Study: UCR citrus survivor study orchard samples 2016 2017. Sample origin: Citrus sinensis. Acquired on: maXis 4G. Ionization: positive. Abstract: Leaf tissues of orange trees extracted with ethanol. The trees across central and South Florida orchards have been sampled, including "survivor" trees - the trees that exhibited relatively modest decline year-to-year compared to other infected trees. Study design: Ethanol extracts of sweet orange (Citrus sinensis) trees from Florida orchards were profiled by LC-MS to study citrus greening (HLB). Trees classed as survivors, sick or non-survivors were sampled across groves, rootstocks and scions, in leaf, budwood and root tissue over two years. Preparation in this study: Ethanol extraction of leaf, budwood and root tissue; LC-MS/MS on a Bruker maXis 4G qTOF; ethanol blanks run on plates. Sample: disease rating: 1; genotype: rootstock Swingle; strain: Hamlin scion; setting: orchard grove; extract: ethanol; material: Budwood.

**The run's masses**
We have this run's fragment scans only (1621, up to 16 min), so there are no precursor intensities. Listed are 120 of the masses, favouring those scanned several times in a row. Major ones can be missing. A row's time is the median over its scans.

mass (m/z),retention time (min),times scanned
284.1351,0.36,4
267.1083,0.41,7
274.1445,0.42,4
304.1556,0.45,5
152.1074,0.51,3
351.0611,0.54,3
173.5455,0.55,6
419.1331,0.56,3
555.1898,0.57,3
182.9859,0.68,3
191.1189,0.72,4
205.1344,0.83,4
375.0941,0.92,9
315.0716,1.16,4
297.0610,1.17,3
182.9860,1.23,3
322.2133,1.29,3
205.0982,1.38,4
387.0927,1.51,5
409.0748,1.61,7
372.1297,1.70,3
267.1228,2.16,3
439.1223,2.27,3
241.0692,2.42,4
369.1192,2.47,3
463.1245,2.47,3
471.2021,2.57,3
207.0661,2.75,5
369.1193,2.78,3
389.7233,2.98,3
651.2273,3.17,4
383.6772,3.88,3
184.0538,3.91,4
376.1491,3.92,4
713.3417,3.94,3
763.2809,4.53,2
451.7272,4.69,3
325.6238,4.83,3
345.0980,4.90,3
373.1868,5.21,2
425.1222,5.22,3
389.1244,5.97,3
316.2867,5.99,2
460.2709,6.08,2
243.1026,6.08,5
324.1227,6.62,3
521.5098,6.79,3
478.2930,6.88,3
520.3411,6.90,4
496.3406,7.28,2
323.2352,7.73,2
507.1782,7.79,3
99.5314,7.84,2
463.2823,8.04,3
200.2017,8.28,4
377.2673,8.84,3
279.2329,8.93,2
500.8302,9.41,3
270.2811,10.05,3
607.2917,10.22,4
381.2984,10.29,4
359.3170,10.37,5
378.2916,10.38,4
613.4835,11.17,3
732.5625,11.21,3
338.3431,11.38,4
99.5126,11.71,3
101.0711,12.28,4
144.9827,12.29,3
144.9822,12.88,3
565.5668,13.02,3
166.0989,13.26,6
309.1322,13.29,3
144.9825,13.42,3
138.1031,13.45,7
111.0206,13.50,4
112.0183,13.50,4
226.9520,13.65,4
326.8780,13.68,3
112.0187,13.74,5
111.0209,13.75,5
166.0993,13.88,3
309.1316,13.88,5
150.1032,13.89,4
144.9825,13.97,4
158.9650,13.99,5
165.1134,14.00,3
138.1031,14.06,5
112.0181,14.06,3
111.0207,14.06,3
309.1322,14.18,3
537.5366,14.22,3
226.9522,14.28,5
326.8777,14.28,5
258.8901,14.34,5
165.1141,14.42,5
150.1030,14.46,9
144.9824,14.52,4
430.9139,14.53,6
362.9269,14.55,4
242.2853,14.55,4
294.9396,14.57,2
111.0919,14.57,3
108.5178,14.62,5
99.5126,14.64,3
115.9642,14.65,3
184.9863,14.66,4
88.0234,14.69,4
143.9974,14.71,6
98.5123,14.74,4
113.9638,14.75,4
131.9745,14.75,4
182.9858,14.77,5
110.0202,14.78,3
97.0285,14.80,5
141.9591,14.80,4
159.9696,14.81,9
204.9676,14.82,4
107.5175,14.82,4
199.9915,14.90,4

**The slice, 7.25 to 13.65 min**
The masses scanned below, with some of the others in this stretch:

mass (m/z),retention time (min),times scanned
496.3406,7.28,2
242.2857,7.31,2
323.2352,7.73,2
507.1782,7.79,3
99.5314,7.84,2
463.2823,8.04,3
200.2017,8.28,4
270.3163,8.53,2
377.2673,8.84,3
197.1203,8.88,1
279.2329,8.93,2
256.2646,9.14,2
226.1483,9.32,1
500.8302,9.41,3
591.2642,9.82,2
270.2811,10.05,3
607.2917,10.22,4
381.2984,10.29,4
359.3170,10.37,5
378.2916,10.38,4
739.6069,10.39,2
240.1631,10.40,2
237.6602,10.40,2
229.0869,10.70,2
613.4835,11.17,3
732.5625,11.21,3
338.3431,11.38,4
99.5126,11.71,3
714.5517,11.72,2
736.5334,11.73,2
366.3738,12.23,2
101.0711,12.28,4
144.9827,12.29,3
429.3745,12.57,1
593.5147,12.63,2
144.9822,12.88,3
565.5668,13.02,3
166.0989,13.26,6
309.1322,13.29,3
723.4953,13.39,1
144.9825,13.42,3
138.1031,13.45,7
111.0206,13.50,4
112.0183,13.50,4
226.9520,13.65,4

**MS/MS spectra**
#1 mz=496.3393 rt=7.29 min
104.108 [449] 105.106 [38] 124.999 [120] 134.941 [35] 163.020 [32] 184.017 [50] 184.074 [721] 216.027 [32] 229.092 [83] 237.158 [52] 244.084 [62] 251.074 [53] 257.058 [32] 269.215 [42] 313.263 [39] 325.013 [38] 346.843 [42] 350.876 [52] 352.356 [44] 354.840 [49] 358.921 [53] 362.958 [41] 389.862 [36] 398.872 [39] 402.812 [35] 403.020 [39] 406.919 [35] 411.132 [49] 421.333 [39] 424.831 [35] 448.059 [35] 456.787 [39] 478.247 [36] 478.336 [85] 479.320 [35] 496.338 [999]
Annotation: Composition C24H51NO7P+; not identified further. Class: Glycerophospholipids.
Fragment ions: 124.999: C2H6O4P+; 216.027: C4H11NO7P+; 352.356: C23H46NO+; 496.338: C24H51NO7P+ precursor

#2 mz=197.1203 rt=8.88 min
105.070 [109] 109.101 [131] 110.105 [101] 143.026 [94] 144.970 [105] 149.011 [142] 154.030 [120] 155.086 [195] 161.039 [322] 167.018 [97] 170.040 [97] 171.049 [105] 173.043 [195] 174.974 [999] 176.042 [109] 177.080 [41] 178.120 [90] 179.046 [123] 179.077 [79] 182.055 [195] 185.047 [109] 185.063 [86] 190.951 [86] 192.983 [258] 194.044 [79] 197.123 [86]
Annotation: Fragments with one fitting formula: 155.086 C12H11+. No formula scored well. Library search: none.

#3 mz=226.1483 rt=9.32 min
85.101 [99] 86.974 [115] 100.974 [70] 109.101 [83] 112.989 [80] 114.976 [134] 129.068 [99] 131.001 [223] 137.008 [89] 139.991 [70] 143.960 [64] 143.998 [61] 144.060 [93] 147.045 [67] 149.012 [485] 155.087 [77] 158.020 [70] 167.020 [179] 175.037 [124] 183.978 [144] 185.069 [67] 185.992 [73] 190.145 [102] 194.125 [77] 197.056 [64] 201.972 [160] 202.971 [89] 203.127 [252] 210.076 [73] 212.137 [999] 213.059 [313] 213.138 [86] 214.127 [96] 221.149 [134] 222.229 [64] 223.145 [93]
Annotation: No formula scored well. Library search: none.

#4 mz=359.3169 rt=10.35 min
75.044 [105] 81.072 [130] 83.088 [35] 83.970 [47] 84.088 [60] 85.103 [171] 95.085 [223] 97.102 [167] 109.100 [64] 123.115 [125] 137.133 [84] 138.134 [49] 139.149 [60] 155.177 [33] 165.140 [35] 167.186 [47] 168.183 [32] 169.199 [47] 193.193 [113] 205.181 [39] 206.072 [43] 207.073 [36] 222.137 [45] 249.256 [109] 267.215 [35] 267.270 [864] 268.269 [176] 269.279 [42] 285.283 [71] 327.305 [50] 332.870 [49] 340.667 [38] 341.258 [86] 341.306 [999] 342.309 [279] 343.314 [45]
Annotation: Composition C21H43O4+; not identified further. Class: Glycerolipids.
Fragment ions: 75.044: C3H7O2+; 95.085: C7H11+; 97.102: C7H13+; 109.100: C8H13+; 137.133: C10H17+; 139.149: C10H19+; 249.256: C18H33+; 267.270: C18H35O+ (loss of C3H8O3); 341.306: C21H41O3+ (loss of H2O)

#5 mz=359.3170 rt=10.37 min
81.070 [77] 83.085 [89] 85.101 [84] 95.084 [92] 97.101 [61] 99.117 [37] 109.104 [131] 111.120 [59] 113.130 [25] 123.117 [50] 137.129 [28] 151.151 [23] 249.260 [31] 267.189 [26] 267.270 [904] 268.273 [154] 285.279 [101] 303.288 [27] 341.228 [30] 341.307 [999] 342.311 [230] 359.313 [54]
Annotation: Composition C21H43O4+; not identified further. Class: Glycerolipids.
Fragment ions: 81.070: C6H9+; 83.085: C6H11+; 85.101: C6H13+; 97.101: C7H13+; 123.117: C9H15+; 267.270: C18H35O+ (loss of C3H8O3); 285.279: C18H37O2+ (loss of C3H6O2); 341.307: C21H41O3+ (loss of H2O); 359.313: C21H43O4+ precursor

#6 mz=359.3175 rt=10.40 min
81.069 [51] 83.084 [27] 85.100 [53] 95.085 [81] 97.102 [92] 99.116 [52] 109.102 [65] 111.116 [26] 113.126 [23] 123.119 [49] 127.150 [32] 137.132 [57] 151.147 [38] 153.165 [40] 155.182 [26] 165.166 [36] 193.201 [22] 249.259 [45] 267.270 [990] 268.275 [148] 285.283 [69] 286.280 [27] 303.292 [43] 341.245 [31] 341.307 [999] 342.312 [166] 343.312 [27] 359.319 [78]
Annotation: Composition C21H43O4+; not identified further. Class: Glycerolipids.
Fragment ions: 81.069: C6H9+; 85.100: C6H13+; 95.085: C7H11+; 97.102: C7H13+; 99.116: C7H15+; 109.102: C8H13+; 137.132: C10H17+; 249.259: C18H33+; 267.270: C18H35O+ (loss of C3H8O3); 341.307: C21H41O3+ (loss of H2O); 359.319: C21H43O4+ precursor

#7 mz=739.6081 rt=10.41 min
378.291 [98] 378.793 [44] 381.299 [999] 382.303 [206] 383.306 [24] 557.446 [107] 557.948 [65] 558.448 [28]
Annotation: Composition C42H84NaO8+; not identified further.

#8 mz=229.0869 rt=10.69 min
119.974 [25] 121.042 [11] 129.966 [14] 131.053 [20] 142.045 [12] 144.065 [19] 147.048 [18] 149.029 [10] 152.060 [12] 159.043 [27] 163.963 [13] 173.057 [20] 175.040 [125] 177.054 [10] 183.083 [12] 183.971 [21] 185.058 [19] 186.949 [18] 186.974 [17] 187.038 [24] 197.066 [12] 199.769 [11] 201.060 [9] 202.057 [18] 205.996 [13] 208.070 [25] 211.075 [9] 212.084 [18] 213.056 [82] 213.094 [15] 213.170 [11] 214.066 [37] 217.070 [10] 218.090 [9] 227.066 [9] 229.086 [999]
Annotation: Composition C14H13O3+; not identified further. Class: Coumarins and derivatives.
Chance of each structure: Marmesin, CC(C)(O)C1Cc2cc3ccc(=O)oc3cc2O1 as [M+H-H2O]+ (0.25); 2-prop-1-en-2-yl-2,3-dihydrofuro[2,3-g]chromen-6-one, C=C(C)C1Cc2cc3oc(=O)ccc3cc2O1 as [M+H]+ (0.08); none of these (0.67)
Fragment ions: 159.043: C10H7O2+ (loss of C4H6O); 175.040: C10H7O3+ (loss of C4H6); 177.054: C10H9O3+ (loss of C4H4); 185.058: C12H9O2+ (loss of C2H4O); 187.038: C11H7O3+ (loss of C3H6); 211.075: C14H11O2+ (loss of H2O); 213.056: C13H9O3+ (loss of CH4); 229.086: C14H13O3+ precursor

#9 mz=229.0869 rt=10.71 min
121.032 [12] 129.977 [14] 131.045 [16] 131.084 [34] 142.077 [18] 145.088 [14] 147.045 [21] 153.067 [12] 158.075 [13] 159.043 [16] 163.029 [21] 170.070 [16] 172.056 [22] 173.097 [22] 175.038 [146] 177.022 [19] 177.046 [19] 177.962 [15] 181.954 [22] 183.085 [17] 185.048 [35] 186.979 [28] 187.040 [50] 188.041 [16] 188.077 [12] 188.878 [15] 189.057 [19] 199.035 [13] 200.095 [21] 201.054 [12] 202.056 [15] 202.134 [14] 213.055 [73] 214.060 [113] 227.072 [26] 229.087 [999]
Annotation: Composition C14H13O3+; not identified further.
Chance of each structure: Seselin, CC1(C)C=Cc2c(ccc3ccc(=O)oc23)O1 as [M+H]+ (0.24); Marmesin, CC(C)(O)C1Cc2cc3ccc(=O)oc3cc2O1 as [M+H-H2O]+ (0.09); 2-prop-1-en-2-yl-2,3-dihydrofuro[2,3-g]chromen-6-one, C=C(C)C1Cc2cc3oc(=O)ccc3cc2O1 as [M+H]+ (0.06); none of these (0.61)
Fragment ions: 131.084: C10H11+ (loss of C4H2O3); 147.045: C9H7O2+ (loss of C5H6O); 159.043: C10H7O2+ (loss of C4H6O); 173.097: C12H13O+ (loss of C2O2); 175.038: C10H7O3+ (loss of C4H6); 187.040: C11H7O3+ (loss of C3H6); 201.054: C12H9O3+ (loss of C2H4); 213.055: C13H9O3+ (loss of CH4); 229.087: C14H13O3+ precursor

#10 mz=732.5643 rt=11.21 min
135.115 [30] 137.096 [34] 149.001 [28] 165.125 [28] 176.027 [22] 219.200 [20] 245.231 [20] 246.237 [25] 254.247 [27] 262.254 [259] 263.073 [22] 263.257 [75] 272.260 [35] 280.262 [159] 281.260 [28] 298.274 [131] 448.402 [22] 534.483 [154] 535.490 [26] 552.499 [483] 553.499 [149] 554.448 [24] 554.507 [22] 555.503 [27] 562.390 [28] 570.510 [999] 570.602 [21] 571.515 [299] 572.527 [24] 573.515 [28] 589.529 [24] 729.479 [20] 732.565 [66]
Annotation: Likely formula C40H77NO10 ([M+H]+, ion C40H78NO10+). Class: Sphingolipids.
Fragment ions: 262.254: C18H32N+; 280.262: C18H34NO+; 298.274: C18H36NO2+; 534.483: C34H64NO3+; 552.499: C34H66NO4+; 553.499: C38H65O2+; 570.510: C34H68NO5+; 732.565: C40H78NO10+ precursor

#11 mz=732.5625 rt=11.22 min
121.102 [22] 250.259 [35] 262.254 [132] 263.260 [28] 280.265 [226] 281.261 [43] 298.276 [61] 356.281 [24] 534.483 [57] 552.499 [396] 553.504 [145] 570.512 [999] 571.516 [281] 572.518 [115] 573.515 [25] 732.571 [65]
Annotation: Likely formula C40H77NO10 ([M+H]+, ion C40H78NO10+). Class: Sphingolipids.
Fragment ions: 262.254: C18H32N+; 280.265: C18H34NO+; 298.276: C18H36NO2+; 534.483: C34H64NO3+; 552.499: C34H66NO4+; 570.512: C34H68NO5+

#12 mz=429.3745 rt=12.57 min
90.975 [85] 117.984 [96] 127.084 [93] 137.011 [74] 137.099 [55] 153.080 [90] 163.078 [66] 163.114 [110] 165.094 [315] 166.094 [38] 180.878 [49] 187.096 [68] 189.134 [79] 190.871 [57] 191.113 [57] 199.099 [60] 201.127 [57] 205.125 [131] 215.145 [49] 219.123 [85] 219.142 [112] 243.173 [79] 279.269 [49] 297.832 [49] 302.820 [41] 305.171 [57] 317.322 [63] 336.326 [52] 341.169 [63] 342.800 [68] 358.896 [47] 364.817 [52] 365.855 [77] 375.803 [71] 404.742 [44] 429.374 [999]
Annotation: Composition C29H49O2+; not identified further. This scan alone may not settle the call.

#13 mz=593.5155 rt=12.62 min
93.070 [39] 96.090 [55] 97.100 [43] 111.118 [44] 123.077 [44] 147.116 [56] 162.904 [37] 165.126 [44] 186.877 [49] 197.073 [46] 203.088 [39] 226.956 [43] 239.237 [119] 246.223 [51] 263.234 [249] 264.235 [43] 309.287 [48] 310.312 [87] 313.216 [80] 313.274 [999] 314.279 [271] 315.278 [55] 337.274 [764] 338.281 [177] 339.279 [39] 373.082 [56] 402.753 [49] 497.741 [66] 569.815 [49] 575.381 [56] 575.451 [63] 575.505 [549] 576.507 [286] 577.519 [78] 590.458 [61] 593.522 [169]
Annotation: Likely formula C37H68O5 ([M+H]+, ion C37H69O5+). Class: Glycerolipids.
Fragment ions: 97.100: C7H13+; 111.118: C8H15+; 147.116: C11H15+; 165.126: C11H17O+; 239.237: C16H31O+; 263.234: C18H31O+; 313.216: C21H29O2+; 313.274: C19H37O3+; 337.274: C21H37O3+; 575.505: C37H67O4+ (loss of H2O)

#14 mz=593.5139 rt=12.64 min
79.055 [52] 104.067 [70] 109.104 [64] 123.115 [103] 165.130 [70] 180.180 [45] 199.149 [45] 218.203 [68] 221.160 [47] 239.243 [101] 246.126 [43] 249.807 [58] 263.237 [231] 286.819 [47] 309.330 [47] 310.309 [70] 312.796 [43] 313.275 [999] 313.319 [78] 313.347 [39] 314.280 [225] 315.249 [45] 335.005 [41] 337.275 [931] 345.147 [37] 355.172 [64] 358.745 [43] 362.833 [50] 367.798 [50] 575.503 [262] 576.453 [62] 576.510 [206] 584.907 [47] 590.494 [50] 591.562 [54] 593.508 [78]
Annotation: Composition C37H69O5+; not identified further. Class: Glycerolipids.
Fragment ions: 79.055: C6H7+; 199.149: C15H19+; 263.237: C18H31O+; 313.275: C19H37O3+; 337.275: C21H37O3+; 575.503: C37H67O4+ (loss of H2O); 593.508: C37H69O5+ precursor

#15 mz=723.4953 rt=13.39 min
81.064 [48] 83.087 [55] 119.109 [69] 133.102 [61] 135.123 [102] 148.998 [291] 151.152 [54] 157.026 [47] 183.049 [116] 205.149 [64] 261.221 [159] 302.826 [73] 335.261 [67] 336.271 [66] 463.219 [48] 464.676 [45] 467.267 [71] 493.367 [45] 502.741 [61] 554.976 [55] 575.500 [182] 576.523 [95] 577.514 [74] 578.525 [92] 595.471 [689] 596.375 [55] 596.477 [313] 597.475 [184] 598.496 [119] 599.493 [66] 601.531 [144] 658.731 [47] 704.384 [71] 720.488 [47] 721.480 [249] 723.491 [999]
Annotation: Tentatively 1-palmitoyl-2-linoleoyl-glycero-3-phosphoethanol, CCCCCC=CCC=CCCCCCCCC(=O)OC(COC(=O)CCCCCCCCCCCCCCC)COP(=O)(O)OCC or a related isomer (C39H73O8P, [M+Na]+). This scan alone may not settle the call.
Chance of each structure for C39H73O8P [M+Na]+: 1-palmitoyl-2-linoleoyl-glycero-3-phosphoethanol, CCCCCC=CCC=CCCCCCCCC(=O)OC(COC(=O)CCCCCCCCCCCCCCC)COP(=O)(O)OCC (0.11); CCCCC=CCC=CCCCCCCCC(=O)OC(COC(=O)CCCCCCCCCCCCCCCC)COP(=O)(O)OCC (0.07); CCCCCC=CCC=CCCCCCCCC(=O)OC(COC(=O)C(C)CCCCCCCCCCCCC)COP(=O)(O)OCC (0.07); CCCC=CCC=CCCCCCCCC(=O)OC(COC(=O)CCCCCCCCCCCCCCCCC)COP(=O)(O)OCC (0.06); none of these (0.69)
Fragment ions: 133.102: C10H13+; 493.367: C26H54O6P+; 723.491: C39H73NaO8P+ precursor

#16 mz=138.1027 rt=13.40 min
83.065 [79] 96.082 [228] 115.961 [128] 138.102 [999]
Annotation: Likely formula C7H11N3 ([M+H]+, ion C7H12N3+).
Chance of each structure for C7H11N3 [M+H]+: 3,3a,4,5,8,8a-hexahydropyrazolo[3,4-d]azepine, C1=NCCC2CN=NC2C1 (0.10); 1,5,7-triazatetracyclo[4.4.0.02,5.07,10]decane, C1CN2C1N1C3CCN3C21 (0.05); 2-methyl-3,3a,4,5-tetrahydropyrazolo[1,5-a]pyrazine, CC1=NN2C=CNCC2C1 (0.04); none of these (0.81)
Fragment ions: 96.082: C6H10N+ (loss of CH2N2); 138.102: C7H12N3+ precursor

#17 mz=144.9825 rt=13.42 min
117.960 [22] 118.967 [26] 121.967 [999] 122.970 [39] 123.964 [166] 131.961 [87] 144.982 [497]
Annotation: Likely inorganic or metal-containing ion.

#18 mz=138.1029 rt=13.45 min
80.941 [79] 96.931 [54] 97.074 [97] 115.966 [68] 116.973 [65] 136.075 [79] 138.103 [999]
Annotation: Best ion formula, uncertain: C7H12N3+. This scan alone may not settle the call.

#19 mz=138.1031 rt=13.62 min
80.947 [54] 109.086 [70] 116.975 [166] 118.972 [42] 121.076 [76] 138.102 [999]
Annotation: Best ion formula, uncertain: C7H12N3+. This scan alone may not settle the call.

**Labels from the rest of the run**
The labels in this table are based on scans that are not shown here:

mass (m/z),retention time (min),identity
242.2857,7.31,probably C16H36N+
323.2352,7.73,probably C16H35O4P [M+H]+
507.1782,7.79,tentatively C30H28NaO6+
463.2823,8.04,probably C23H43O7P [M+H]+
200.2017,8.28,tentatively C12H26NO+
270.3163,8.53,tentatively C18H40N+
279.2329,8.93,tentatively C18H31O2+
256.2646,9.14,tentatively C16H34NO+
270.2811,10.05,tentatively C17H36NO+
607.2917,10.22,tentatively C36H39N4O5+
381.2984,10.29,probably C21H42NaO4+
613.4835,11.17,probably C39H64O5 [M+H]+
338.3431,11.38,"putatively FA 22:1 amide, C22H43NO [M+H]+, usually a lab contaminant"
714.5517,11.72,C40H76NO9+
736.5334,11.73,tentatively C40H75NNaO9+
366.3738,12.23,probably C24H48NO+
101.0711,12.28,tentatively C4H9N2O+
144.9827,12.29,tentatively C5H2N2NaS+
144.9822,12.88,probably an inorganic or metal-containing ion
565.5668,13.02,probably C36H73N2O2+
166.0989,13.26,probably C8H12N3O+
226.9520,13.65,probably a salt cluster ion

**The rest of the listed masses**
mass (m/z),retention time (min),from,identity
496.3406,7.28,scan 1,C24H51NO7P+
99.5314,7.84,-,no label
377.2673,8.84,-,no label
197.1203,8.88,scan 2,no label
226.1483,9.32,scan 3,no label
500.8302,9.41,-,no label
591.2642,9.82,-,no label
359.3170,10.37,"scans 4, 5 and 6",C21H43O4+
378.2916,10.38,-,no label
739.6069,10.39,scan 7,C42H84NaO8+
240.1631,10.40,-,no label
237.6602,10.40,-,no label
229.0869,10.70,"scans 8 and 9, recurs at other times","C14H13O3+ (perhaps background, or a peak's tail)"
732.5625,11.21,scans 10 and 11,probably C40H77NO10 [M+H]+
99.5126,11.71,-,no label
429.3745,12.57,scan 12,probably C29H49O2+
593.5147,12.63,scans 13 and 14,probably C37H68O5 [M+H]+
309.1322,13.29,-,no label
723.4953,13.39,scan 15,"tentatively 1-palmitoyl-2-linoleoyl-glycero-3-phosphoethanol or an isomer, C39H73O8P [M+Na]+"
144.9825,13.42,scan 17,probably an inorganic or metal-containing ion
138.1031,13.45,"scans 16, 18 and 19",probably C7H11N3 [M+H]+
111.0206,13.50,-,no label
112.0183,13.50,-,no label